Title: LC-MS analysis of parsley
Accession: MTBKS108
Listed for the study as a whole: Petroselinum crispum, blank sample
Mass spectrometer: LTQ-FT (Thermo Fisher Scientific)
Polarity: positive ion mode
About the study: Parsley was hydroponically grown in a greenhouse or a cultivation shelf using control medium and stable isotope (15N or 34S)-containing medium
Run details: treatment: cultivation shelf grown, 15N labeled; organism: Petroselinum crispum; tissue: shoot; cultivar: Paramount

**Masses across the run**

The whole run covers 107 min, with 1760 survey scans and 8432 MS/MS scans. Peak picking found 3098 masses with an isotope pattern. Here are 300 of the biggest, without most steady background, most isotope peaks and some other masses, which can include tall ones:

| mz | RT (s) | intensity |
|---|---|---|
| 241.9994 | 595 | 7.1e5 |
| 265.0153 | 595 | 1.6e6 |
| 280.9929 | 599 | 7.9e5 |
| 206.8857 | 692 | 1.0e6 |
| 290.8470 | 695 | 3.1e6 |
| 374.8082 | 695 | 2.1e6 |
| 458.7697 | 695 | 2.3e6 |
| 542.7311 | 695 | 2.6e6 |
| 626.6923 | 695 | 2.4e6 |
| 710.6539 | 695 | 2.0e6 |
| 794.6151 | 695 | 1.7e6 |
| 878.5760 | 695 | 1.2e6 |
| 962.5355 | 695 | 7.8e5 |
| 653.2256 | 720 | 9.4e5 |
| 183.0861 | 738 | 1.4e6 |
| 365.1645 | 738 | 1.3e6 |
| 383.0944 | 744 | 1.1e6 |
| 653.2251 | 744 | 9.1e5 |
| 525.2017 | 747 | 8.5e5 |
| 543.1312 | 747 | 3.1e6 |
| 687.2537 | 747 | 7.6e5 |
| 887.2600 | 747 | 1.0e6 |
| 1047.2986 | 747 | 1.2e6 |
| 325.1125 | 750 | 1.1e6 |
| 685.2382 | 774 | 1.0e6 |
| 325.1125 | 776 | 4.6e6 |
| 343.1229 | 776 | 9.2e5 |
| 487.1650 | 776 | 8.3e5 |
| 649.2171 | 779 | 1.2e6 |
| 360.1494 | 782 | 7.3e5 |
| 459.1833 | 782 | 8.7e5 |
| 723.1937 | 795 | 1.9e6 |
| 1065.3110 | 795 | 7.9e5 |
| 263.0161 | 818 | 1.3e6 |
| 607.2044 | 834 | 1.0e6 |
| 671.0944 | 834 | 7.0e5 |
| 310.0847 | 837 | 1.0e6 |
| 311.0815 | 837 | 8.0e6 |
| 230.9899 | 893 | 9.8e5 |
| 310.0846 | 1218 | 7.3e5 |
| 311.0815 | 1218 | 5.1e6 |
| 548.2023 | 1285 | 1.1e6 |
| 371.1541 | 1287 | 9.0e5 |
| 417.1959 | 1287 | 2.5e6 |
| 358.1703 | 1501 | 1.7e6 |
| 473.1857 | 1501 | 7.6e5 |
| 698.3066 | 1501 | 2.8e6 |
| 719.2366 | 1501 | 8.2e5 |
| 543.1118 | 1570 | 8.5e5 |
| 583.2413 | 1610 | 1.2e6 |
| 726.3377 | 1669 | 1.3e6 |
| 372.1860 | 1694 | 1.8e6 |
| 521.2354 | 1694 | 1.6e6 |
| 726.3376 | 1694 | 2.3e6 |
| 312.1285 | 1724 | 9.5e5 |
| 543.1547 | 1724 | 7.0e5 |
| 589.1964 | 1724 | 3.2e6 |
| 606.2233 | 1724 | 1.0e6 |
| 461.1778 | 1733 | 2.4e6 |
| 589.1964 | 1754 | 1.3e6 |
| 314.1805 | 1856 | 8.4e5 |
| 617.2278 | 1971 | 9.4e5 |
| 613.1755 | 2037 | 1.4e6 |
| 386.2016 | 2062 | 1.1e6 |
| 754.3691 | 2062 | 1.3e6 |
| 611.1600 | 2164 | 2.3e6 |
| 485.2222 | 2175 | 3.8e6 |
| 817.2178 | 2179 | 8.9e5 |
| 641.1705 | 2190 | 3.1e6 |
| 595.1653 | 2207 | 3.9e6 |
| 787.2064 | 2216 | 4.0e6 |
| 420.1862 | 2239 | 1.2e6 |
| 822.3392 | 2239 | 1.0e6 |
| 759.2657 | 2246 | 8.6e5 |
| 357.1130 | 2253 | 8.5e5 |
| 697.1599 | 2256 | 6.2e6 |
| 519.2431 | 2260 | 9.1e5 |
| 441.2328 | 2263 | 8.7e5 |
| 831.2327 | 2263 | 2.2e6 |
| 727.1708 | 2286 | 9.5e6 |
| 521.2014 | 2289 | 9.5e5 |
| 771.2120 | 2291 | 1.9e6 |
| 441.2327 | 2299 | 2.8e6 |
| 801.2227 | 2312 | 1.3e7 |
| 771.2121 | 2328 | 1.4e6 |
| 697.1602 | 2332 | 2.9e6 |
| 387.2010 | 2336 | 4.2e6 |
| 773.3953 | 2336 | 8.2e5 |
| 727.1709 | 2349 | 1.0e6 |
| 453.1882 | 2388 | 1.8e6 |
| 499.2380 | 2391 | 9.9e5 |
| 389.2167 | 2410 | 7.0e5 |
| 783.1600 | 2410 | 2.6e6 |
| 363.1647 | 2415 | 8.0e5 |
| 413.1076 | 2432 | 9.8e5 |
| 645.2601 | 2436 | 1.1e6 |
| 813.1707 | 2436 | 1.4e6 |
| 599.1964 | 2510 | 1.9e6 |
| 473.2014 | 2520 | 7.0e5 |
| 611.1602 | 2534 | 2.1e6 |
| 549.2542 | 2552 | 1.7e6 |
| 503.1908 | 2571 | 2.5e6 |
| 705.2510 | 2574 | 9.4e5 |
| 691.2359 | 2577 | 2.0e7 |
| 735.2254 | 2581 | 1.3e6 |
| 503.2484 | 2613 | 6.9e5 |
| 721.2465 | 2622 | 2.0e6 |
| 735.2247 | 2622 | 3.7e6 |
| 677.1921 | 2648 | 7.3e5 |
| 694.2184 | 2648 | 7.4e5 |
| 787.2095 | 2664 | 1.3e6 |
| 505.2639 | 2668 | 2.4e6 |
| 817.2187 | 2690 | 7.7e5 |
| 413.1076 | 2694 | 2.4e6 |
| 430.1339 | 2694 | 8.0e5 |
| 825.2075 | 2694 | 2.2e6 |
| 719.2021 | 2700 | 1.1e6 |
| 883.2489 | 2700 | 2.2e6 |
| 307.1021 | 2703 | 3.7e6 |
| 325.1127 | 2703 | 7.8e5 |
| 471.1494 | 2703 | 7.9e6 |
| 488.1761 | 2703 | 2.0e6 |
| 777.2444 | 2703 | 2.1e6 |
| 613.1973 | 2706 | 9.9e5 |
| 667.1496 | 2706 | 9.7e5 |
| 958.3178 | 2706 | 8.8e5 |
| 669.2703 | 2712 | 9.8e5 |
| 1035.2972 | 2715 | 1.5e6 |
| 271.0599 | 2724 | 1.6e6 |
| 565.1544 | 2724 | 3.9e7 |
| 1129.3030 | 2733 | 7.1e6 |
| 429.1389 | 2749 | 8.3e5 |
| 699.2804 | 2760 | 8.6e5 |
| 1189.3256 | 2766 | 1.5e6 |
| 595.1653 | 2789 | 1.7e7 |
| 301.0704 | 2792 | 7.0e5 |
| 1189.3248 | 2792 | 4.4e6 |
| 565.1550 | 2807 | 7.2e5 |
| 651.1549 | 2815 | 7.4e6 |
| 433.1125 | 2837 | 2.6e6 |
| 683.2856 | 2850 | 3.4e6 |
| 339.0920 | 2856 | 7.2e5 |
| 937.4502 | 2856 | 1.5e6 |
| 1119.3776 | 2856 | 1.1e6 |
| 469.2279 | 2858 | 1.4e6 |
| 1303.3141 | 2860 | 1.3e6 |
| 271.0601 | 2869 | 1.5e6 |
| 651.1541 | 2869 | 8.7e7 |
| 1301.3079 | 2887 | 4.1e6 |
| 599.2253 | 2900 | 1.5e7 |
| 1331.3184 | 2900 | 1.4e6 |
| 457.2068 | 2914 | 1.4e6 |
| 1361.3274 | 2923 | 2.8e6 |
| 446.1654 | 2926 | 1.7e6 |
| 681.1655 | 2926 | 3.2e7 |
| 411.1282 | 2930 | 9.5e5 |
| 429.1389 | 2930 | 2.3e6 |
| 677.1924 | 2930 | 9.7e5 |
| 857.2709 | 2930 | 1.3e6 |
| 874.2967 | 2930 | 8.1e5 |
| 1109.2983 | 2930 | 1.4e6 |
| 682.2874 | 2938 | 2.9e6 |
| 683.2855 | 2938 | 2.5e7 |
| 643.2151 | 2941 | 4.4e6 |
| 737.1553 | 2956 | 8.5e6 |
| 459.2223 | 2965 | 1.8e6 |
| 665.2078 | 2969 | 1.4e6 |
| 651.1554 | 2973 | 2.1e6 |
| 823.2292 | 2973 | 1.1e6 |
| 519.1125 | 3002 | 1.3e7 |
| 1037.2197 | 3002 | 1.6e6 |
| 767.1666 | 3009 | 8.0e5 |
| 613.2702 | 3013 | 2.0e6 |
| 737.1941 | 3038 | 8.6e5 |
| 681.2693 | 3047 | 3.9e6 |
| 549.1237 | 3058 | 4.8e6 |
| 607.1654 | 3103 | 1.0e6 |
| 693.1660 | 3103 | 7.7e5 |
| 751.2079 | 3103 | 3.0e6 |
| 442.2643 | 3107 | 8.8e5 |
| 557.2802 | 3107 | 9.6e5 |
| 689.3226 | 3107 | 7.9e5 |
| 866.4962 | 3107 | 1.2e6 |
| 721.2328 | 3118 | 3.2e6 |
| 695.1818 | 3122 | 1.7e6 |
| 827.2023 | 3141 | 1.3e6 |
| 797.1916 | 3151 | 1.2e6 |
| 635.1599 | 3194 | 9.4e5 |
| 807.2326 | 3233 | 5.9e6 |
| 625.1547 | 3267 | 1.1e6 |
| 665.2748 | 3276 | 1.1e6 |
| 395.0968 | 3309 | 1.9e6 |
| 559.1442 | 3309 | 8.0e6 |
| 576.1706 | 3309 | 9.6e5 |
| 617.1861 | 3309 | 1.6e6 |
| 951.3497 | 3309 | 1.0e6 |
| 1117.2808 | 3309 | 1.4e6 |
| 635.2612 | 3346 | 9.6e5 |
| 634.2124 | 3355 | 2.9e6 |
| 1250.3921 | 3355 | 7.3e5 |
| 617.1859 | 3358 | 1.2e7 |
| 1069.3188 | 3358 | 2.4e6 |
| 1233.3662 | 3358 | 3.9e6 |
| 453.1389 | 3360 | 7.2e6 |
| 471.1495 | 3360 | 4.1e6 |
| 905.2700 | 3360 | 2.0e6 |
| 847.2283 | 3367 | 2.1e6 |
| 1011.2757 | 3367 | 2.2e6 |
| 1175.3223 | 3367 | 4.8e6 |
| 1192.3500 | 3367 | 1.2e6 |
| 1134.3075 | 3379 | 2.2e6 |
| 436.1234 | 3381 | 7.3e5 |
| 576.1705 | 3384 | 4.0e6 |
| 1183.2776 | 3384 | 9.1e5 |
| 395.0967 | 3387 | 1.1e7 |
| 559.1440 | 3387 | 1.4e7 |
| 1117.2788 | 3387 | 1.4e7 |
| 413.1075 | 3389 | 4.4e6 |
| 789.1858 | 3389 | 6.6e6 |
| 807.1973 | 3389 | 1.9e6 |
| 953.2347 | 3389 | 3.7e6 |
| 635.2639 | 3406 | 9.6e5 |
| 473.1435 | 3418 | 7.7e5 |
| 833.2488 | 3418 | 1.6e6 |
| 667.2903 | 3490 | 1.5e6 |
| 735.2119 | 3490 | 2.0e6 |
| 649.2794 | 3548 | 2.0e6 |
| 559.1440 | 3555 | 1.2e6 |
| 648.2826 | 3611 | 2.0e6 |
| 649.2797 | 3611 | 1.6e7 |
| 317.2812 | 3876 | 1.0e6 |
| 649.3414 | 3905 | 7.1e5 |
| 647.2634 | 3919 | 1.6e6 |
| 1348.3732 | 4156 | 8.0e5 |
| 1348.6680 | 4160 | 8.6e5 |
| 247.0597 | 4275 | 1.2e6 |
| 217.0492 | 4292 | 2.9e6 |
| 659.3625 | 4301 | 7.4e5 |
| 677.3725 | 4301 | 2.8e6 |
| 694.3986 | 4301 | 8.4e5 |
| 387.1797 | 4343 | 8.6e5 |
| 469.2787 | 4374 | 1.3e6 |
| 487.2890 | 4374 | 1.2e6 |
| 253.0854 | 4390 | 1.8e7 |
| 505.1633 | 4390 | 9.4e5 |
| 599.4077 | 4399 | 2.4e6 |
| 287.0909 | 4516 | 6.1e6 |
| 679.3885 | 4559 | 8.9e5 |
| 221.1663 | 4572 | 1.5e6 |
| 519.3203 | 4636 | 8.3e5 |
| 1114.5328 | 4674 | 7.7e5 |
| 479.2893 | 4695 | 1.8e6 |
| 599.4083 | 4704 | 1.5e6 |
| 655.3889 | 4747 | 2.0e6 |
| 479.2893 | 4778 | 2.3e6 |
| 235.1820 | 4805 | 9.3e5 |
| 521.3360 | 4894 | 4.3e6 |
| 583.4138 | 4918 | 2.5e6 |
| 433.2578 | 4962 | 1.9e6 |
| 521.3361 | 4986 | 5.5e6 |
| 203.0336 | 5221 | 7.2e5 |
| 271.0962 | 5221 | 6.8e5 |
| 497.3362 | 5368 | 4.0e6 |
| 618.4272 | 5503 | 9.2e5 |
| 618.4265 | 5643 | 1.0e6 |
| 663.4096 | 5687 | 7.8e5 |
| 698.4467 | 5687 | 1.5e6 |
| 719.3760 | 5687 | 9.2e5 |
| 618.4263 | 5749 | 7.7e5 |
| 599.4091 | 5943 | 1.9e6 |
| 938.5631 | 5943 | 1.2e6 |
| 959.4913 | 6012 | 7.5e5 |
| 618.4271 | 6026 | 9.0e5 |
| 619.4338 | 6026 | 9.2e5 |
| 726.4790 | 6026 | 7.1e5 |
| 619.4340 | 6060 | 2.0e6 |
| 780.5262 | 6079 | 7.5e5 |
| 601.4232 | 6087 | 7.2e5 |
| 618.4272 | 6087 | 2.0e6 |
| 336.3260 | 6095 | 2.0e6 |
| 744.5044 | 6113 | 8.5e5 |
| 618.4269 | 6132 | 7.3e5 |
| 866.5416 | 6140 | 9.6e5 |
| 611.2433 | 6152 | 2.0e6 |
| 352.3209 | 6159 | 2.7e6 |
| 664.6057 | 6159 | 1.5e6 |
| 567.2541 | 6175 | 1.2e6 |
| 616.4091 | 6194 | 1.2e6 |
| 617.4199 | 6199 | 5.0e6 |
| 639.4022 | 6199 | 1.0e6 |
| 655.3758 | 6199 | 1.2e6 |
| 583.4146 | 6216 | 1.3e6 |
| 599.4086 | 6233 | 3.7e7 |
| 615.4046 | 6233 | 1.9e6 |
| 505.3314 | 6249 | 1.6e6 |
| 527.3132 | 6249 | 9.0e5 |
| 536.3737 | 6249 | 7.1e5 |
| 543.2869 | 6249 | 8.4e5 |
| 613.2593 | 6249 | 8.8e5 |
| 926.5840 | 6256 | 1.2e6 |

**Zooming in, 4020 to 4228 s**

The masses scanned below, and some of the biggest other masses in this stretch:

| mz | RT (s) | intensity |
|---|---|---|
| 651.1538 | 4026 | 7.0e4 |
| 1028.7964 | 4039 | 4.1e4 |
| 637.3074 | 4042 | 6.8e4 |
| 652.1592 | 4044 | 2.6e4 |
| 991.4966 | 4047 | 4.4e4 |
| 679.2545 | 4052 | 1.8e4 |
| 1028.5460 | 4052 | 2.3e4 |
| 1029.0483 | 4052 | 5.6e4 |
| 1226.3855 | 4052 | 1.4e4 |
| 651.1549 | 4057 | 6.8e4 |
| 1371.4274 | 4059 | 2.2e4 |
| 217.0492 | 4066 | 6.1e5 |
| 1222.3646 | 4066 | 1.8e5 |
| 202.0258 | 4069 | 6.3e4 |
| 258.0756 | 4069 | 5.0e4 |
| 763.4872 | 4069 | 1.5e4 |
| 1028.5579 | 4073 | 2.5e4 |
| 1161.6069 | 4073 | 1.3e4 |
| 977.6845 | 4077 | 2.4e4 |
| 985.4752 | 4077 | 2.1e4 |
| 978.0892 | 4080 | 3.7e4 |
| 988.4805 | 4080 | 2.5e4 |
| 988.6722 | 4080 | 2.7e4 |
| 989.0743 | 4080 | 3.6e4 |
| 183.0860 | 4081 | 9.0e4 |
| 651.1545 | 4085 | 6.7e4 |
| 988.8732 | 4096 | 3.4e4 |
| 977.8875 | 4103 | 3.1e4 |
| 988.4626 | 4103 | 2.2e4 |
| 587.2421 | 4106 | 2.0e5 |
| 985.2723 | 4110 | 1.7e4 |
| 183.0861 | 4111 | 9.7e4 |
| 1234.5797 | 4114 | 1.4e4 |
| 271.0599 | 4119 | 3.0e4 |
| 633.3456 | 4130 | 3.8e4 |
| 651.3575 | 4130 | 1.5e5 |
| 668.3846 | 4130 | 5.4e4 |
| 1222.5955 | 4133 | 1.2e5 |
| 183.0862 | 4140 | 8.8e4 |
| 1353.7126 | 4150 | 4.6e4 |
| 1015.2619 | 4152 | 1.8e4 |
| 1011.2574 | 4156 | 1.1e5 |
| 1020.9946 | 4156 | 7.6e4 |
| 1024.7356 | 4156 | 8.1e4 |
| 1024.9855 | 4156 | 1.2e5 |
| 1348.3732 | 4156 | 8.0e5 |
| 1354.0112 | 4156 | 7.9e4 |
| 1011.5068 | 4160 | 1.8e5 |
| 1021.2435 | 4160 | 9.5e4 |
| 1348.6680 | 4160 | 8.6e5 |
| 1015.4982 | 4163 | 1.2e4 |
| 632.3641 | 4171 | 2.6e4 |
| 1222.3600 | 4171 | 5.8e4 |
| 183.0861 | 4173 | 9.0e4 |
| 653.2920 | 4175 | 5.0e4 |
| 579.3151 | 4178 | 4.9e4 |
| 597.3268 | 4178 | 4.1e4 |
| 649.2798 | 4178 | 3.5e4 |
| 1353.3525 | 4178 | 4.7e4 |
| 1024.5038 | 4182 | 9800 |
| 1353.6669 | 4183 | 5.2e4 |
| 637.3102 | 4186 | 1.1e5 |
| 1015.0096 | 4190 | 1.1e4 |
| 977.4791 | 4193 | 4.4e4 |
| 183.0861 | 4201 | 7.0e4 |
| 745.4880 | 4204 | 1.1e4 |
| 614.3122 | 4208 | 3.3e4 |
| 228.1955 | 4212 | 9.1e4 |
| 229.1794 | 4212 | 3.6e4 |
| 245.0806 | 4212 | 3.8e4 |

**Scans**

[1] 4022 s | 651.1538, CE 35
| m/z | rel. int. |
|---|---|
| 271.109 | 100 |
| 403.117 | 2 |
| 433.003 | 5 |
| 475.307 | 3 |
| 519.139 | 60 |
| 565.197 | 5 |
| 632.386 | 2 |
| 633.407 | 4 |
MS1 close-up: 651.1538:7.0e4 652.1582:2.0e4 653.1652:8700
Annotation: The ion is C29H31O17+. This scan alone may not settle the call. Much of the strong signal is not assigned to this ion.

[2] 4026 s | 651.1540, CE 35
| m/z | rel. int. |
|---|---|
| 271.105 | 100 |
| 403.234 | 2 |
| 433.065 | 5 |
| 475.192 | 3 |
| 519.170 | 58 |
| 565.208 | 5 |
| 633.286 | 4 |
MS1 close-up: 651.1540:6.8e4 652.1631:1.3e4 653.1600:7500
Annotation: The ion is C29H31O17+. This scan alone may not settle the call.

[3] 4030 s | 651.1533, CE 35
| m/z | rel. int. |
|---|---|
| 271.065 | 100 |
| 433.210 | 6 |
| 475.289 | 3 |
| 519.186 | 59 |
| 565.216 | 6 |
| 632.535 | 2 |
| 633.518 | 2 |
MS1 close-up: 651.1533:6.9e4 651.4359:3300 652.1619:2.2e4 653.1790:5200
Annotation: The ion is C29H31O17+. This scan alone may not settle the call. Estimated probability 0.97.
Assigned peaks: m/z 271.065 C8H15O10+ | m/z 519.186 C26H31O11+

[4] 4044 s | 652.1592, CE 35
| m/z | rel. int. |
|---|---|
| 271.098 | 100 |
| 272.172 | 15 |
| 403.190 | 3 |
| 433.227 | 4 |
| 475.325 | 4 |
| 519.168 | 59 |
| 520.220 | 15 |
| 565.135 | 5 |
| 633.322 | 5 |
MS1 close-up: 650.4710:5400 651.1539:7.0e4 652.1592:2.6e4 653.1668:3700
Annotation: The ion is C29H31O17+. What was isolated is the M+1 isotope of that ion.

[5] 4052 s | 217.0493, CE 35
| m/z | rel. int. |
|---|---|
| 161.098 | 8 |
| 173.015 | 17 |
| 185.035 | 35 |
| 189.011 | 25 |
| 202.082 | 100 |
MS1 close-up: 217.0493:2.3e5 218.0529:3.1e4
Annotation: The ion is C12H9O4+. This scan alone may not settle the call. Much of the strong signal is not assigned to this ion.

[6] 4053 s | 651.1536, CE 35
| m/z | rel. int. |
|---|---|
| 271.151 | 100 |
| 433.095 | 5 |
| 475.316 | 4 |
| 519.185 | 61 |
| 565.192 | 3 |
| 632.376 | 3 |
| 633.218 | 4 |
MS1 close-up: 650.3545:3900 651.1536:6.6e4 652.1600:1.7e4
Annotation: The ion is C29H31O17+. This scan alone may not settle the call. Much of the strong signal is not assigned to this ion.

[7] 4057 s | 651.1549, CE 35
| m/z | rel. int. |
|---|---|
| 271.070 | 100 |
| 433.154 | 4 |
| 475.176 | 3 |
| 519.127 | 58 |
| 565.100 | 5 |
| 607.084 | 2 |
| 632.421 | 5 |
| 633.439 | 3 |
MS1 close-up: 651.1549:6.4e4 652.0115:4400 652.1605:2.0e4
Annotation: The ion is C29H31O17+. This scan alone may not settle the call. Much of the strong signal is not assigned to this ion.

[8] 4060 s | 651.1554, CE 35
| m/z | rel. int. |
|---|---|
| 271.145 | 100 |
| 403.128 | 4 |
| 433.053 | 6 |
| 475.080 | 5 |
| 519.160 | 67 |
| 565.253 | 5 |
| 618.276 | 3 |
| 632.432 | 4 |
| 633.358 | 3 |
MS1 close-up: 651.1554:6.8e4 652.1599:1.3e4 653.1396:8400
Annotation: The ion is C29H31O17+. This scan alone may not settle the call. Much of the strong signal is not assigned to this ion.

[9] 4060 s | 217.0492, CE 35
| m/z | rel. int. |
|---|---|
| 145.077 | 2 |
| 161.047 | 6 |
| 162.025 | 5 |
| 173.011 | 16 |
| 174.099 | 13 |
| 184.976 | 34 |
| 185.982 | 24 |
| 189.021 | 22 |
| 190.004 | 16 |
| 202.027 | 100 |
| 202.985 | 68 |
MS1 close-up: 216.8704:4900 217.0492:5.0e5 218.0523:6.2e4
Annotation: Ion formula probably C12H9O4+. Much of the strong signal is not assigned to this ion.

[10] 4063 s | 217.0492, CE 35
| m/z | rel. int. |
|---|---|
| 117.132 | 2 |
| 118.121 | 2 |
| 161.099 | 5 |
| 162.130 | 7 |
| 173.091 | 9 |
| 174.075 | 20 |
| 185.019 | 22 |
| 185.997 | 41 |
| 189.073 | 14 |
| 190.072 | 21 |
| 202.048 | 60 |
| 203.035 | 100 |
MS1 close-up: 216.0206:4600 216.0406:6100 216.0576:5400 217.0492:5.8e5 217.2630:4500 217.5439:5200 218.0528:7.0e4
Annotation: The ion is C12H9O4+. This scan alone may not settle the call. Much of the strong signal is not assigned to this ion.

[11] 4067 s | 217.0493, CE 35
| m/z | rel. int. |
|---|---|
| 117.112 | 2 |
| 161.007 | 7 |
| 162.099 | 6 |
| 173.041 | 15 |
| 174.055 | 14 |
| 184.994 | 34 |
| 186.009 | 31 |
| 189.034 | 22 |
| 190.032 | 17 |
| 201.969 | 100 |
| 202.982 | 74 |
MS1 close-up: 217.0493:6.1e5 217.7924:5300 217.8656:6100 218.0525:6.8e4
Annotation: The ion is C12H9O4+. This scan alone may not settle the call. Much of the strong signal is not assigned to this ion.

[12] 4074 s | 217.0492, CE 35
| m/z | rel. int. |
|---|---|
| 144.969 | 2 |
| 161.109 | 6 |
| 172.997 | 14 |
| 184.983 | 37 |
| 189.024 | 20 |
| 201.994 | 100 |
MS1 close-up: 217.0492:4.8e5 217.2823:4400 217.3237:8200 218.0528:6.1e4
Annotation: The ion is C12H9O4+. This scan alone may not settle the call. Much of the strong signal is not assigned to this ion.

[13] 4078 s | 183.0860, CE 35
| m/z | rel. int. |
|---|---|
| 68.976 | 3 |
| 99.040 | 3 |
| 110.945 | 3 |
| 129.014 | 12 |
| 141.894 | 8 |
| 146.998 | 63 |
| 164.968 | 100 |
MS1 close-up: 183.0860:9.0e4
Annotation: Ion formula probably C6H15O6+. Much of the strong signal is not assigned to this ion.

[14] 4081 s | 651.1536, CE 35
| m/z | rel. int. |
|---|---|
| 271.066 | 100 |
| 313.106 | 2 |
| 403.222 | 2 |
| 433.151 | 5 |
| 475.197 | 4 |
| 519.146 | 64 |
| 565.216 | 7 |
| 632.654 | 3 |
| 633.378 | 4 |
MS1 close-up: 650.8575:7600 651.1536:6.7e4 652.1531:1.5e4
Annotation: The ion is C29H31O17+. This scan alone may not settle the call. Estimated probability 0.98.
Assigned peaks: m/z 271.066 C8H15O10+ | m/z 433.151 C22H25O9+

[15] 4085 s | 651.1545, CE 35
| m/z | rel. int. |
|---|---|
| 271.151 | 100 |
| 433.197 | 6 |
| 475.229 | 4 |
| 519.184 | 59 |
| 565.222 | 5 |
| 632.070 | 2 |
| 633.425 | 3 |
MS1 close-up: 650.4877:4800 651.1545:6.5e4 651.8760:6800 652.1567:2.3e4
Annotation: The ion is C29H31O17+. This scan alone may not settle the call. Much of the strong signal is not assigned to this ion.

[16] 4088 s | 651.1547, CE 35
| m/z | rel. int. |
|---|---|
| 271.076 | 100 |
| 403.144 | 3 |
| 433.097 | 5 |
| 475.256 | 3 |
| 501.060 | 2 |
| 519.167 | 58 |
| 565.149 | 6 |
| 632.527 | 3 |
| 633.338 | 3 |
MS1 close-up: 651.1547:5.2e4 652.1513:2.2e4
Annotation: The ion is C29H31O17+. This scan alone may not settle the call. Estimated probability 0.98.
Assigned peaks: m/z 271.076 C19H11O2+ | m/z 433.097 C17H21O13+

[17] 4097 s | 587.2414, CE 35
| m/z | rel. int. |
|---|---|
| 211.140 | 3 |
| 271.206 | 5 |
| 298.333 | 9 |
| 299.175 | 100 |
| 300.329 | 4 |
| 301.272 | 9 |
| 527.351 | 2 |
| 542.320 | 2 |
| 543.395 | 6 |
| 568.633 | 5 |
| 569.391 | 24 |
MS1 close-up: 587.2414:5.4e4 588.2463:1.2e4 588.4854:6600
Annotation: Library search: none. Formula candidates: C22H43N4O10S2+, score 0.28; C22H45N4O8P2S+, score 0.17.

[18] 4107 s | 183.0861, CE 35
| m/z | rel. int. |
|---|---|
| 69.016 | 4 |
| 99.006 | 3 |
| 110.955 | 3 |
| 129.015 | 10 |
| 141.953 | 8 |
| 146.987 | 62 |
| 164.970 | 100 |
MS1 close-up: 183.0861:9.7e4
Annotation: Ion formula probably C6H15O6+. This scan alone may not settle the call. Much of the strong signal is not assigned to this ion.

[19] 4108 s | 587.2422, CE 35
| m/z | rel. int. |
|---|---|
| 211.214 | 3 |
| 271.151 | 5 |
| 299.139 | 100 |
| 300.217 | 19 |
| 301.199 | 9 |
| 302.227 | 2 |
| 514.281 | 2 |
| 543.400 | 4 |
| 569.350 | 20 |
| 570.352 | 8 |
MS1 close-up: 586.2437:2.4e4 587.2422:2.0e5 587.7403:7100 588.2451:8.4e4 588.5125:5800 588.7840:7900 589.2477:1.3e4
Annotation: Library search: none. Formula candidates: C30H39N2O8S+, score 0.11.

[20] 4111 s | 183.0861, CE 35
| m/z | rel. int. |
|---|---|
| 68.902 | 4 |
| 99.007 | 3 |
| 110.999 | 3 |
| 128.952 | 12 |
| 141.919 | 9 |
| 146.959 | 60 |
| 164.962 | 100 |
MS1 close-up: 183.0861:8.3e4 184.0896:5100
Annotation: Ion formula probably C6H15O6+. Much of the strong signal is not assigned to this ion.

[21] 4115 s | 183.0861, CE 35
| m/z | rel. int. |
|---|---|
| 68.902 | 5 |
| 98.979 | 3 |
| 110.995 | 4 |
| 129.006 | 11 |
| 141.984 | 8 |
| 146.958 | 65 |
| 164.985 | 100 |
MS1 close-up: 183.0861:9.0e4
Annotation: Ion formula probably C6H15O6+. This scan alone may not settle the call. Much of the strong signal is not assigned to this ion.

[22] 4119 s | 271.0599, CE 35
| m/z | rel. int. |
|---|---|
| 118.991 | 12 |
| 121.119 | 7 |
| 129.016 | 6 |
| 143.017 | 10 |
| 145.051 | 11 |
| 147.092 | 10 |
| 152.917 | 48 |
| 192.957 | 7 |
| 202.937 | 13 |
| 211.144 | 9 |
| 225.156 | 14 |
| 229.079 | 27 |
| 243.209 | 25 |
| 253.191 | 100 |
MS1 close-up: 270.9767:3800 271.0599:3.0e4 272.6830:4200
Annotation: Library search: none. No formula scored well.

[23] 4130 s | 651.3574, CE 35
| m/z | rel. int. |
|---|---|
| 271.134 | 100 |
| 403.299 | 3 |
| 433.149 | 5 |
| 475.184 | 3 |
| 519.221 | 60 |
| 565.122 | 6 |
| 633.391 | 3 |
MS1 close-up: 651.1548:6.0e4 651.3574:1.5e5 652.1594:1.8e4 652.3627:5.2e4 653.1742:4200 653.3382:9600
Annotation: Formula only (level 4): C34H44F2N8O3, [M+H]+.
Assigned peaks: m/z 271.134 C17H19O3+ | m/z 519.221 C29H29F2N4O3+

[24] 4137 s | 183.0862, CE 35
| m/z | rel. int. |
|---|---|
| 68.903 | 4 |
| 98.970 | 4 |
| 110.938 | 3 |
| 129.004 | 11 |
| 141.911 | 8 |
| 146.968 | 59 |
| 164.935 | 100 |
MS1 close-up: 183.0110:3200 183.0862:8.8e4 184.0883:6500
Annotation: Ion formula probably C6H15O6+. Much of the strong signal is not assigned to this ion.

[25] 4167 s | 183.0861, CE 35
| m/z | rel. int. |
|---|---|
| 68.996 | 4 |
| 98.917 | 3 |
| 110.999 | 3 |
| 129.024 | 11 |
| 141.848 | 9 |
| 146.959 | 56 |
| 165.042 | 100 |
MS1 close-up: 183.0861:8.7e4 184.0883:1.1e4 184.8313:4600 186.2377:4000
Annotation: Ion formula probably C6H15O6+. Much of the strong signal is not assigned to this ion.

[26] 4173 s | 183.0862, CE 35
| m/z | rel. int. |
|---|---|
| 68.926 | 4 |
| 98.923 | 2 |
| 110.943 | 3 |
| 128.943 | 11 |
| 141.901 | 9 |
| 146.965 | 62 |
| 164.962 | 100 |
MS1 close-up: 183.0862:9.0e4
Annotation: Ion formula probably C6H15O6+. Much of the strong signal is not assigned to this ion.

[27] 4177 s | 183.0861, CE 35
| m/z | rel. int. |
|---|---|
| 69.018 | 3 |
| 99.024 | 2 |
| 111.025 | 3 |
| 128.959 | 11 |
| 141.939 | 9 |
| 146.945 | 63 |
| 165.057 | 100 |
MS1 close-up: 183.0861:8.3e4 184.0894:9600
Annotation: Ion formula probably C6H15O6+. This scan alone may not settle the call. Much of the strong signal is not assigned to this ion.

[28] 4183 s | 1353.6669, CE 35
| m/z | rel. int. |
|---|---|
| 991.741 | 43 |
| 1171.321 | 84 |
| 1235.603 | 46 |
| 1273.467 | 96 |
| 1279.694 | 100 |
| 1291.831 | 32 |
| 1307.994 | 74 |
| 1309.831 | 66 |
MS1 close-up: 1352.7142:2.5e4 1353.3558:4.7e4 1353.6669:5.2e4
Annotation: Ion formula probably C64H105O30+. Much of the strong signal is not assigned to this ion.

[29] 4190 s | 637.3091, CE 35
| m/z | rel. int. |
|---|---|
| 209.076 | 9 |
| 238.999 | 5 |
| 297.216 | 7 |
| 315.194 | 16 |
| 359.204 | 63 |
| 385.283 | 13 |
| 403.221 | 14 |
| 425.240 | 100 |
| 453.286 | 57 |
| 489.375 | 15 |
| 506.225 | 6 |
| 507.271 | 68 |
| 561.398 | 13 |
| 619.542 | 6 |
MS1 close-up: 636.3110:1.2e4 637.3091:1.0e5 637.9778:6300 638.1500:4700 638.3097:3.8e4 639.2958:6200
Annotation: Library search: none. Formula candidates: C33H46N2NaO9+, score 0.16.

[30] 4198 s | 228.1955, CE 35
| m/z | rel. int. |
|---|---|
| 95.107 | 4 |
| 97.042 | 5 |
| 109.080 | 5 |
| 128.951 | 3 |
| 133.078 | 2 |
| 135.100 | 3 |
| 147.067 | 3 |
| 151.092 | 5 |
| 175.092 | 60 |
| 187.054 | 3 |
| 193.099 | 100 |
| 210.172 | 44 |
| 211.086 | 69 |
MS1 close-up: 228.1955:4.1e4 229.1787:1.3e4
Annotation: Ion formula probably C13H26NO2+. Much of the strong signal is not assigned to this ion.

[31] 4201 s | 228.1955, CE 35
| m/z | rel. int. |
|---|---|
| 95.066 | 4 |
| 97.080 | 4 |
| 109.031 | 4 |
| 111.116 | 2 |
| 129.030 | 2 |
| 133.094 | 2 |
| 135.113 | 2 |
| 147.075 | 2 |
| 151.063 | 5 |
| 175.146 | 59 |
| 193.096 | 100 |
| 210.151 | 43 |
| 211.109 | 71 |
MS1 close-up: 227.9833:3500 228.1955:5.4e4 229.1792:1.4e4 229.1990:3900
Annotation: Ion formula probably C13H26NO2+. This scan alone may not settle the call. Much of the strong signal is not assigned to this ion.

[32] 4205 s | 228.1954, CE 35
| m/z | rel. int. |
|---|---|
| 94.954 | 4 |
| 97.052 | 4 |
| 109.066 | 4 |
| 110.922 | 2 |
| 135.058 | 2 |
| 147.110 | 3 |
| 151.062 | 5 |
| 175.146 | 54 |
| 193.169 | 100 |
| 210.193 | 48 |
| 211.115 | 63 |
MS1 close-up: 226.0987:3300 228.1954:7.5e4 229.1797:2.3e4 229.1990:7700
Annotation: Ion formula probably C13H26NO2+. This scan alone may not settle the call. Much of the strong signal is not assigned to this ion.

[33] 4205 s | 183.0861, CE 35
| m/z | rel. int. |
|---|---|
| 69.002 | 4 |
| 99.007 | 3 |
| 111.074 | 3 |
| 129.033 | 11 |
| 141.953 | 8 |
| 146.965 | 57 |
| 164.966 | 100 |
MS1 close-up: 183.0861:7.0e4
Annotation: Ion formula probably C6H15O6+. Much of the strong signal is not assigned to this ion.

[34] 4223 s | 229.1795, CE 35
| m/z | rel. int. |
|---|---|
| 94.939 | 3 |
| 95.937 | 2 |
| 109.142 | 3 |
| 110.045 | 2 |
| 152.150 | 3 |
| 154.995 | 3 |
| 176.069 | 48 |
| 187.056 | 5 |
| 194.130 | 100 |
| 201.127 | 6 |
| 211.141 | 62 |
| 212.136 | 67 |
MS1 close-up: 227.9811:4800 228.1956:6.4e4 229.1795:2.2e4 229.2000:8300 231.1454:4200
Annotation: Ion formula probably C13H25O3+. Much of the strong signal is not assigned to this ion.

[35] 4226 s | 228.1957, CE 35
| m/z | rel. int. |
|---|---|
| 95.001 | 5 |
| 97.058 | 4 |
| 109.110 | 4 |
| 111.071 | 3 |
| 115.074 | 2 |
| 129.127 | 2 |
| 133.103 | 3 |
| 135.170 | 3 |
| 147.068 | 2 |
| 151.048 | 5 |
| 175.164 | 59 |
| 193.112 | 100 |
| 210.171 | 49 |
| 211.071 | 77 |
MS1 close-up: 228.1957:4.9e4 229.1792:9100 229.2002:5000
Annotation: Ion formula probably C13H26NO2+. This scan alone may not settle the call. Much of the strong signal is not assigned to this ion.

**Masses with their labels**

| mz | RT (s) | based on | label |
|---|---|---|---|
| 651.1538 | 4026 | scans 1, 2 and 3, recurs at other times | probably C29H31O17+ (the spectrum may be mixed) (perhaps background, or a peak's tail) |
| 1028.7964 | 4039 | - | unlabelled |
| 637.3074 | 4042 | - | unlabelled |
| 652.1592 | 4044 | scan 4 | perhaps an isotope peak of C29H31O17+ |
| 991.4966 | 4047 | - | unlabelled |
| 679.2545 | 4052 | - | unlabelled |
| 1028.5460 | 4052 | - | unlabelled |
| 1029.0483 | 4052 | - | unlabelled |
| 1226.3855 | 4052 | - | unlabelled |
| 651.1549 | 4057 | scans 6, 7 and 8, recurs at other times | probably C29H31O17+ (the spectrum may be mixed) (perhaps background, or a peak's tail) |
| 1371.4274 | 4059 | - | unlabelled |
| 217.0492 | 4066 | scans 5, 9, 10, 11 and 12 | probably C12H9O4+ (the spectrum may be mixed) |
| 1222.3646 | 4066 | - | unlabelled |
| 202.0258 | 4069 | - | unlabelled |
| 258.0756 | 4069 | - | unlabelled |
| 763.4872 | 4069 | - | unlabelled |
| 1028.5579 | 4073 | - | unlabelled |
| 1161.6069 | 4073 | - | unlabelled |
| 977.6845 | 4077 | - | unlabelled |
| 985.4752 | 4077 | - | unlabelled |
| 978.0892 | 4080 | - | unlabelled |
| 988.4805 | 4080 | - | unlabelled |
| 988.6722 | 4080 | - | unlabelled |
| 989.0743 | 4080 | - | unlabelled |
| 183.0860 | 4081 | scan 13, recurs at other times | tentatively C6H15O6+ (the spectrum may be mixed) (perhaps background, or a peak's tail) |
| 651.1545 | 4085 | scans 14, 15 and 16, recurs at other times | probably C29H31O17+ (perhaps background, or a peak's tail) |
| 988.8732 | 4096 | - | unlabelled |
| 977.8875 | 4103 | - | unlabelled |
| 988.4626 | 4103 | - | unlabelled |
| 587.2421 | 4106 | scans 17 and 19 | unlabelled |
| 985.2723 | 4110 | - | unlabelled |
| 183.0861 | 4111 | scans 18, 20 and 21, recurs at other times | tentatively C6H15O6+ (the spectrum may be mixed) (perhaps background, or a peak's tail) |
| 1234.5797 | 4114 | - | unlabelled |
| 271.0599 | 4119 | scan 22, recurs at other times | unlabelled (perhaps background, or a peak's tail) |
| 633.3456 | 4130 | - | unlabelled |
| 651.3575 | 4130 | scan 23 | probably C34H44F2N8O3 [M+H]+ |
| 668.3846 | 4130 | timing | probably [M+NH4]+ of the molecule that gives 651.3575 (C34H44F2N8O3) |
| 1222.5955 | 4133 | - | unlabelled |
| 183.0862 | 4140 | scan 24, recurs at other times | tentatively C6H15O6+ (the spectrum may be mixed) (perhaps background, or a peak's tail) |
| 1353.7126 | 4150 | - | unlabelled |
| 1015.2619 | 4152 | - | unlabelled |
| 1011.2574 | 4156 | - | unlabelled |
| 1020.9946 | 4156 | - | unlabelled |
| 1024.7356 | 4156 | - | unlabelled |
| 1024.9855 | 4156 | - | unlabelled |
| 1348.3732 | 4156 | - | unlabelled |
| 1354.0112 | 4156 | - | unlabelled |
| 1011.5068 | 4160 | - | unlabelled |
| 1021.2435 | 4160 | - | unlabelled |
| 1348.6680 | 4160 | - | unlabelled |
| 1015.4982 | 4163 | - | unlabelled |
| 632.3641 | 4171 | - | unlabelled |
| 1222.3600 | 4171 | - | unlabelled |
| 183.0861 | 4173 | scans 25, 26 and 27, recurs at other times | tentatively C6H15O6+ (the spectrum may be mixed) (perhaps background, or a peak's tail) |
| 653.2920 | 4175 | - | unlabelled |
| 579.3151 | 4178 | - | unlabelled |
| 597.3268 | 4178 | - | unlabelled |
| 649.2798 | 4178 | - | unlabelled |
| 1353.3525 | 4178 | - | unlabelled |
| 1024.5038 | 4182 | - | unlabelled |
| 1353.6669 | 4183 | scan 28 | tentatively C64H105O30+ (the spectrum may be mixed) |
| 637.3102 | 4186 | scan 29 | unlabelled |
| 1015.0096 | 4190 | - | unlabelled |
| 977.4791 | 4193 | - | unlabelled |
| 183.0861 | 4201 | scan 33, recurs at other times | tentatively C6H15O6+ (the spectrum may be mixed) (perhaps background, or a peak's tail) |
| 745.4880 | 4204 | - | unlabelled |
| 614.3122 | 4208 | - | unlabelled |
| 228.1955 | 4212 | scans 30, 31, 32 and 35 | tentatively C13H26NO2+ (the spectrum may be mixed) |
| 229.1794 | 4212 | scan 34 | tentatively C13H25O3+ (the spectrum may be mixed) |
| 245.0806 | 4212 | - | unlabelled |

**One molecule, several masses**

- At 4130 s, 2 masses probably come from one molecule, C34H44F2N8O3: 651.3575 [M+H]+ and 668.3846 [M+NH4]+.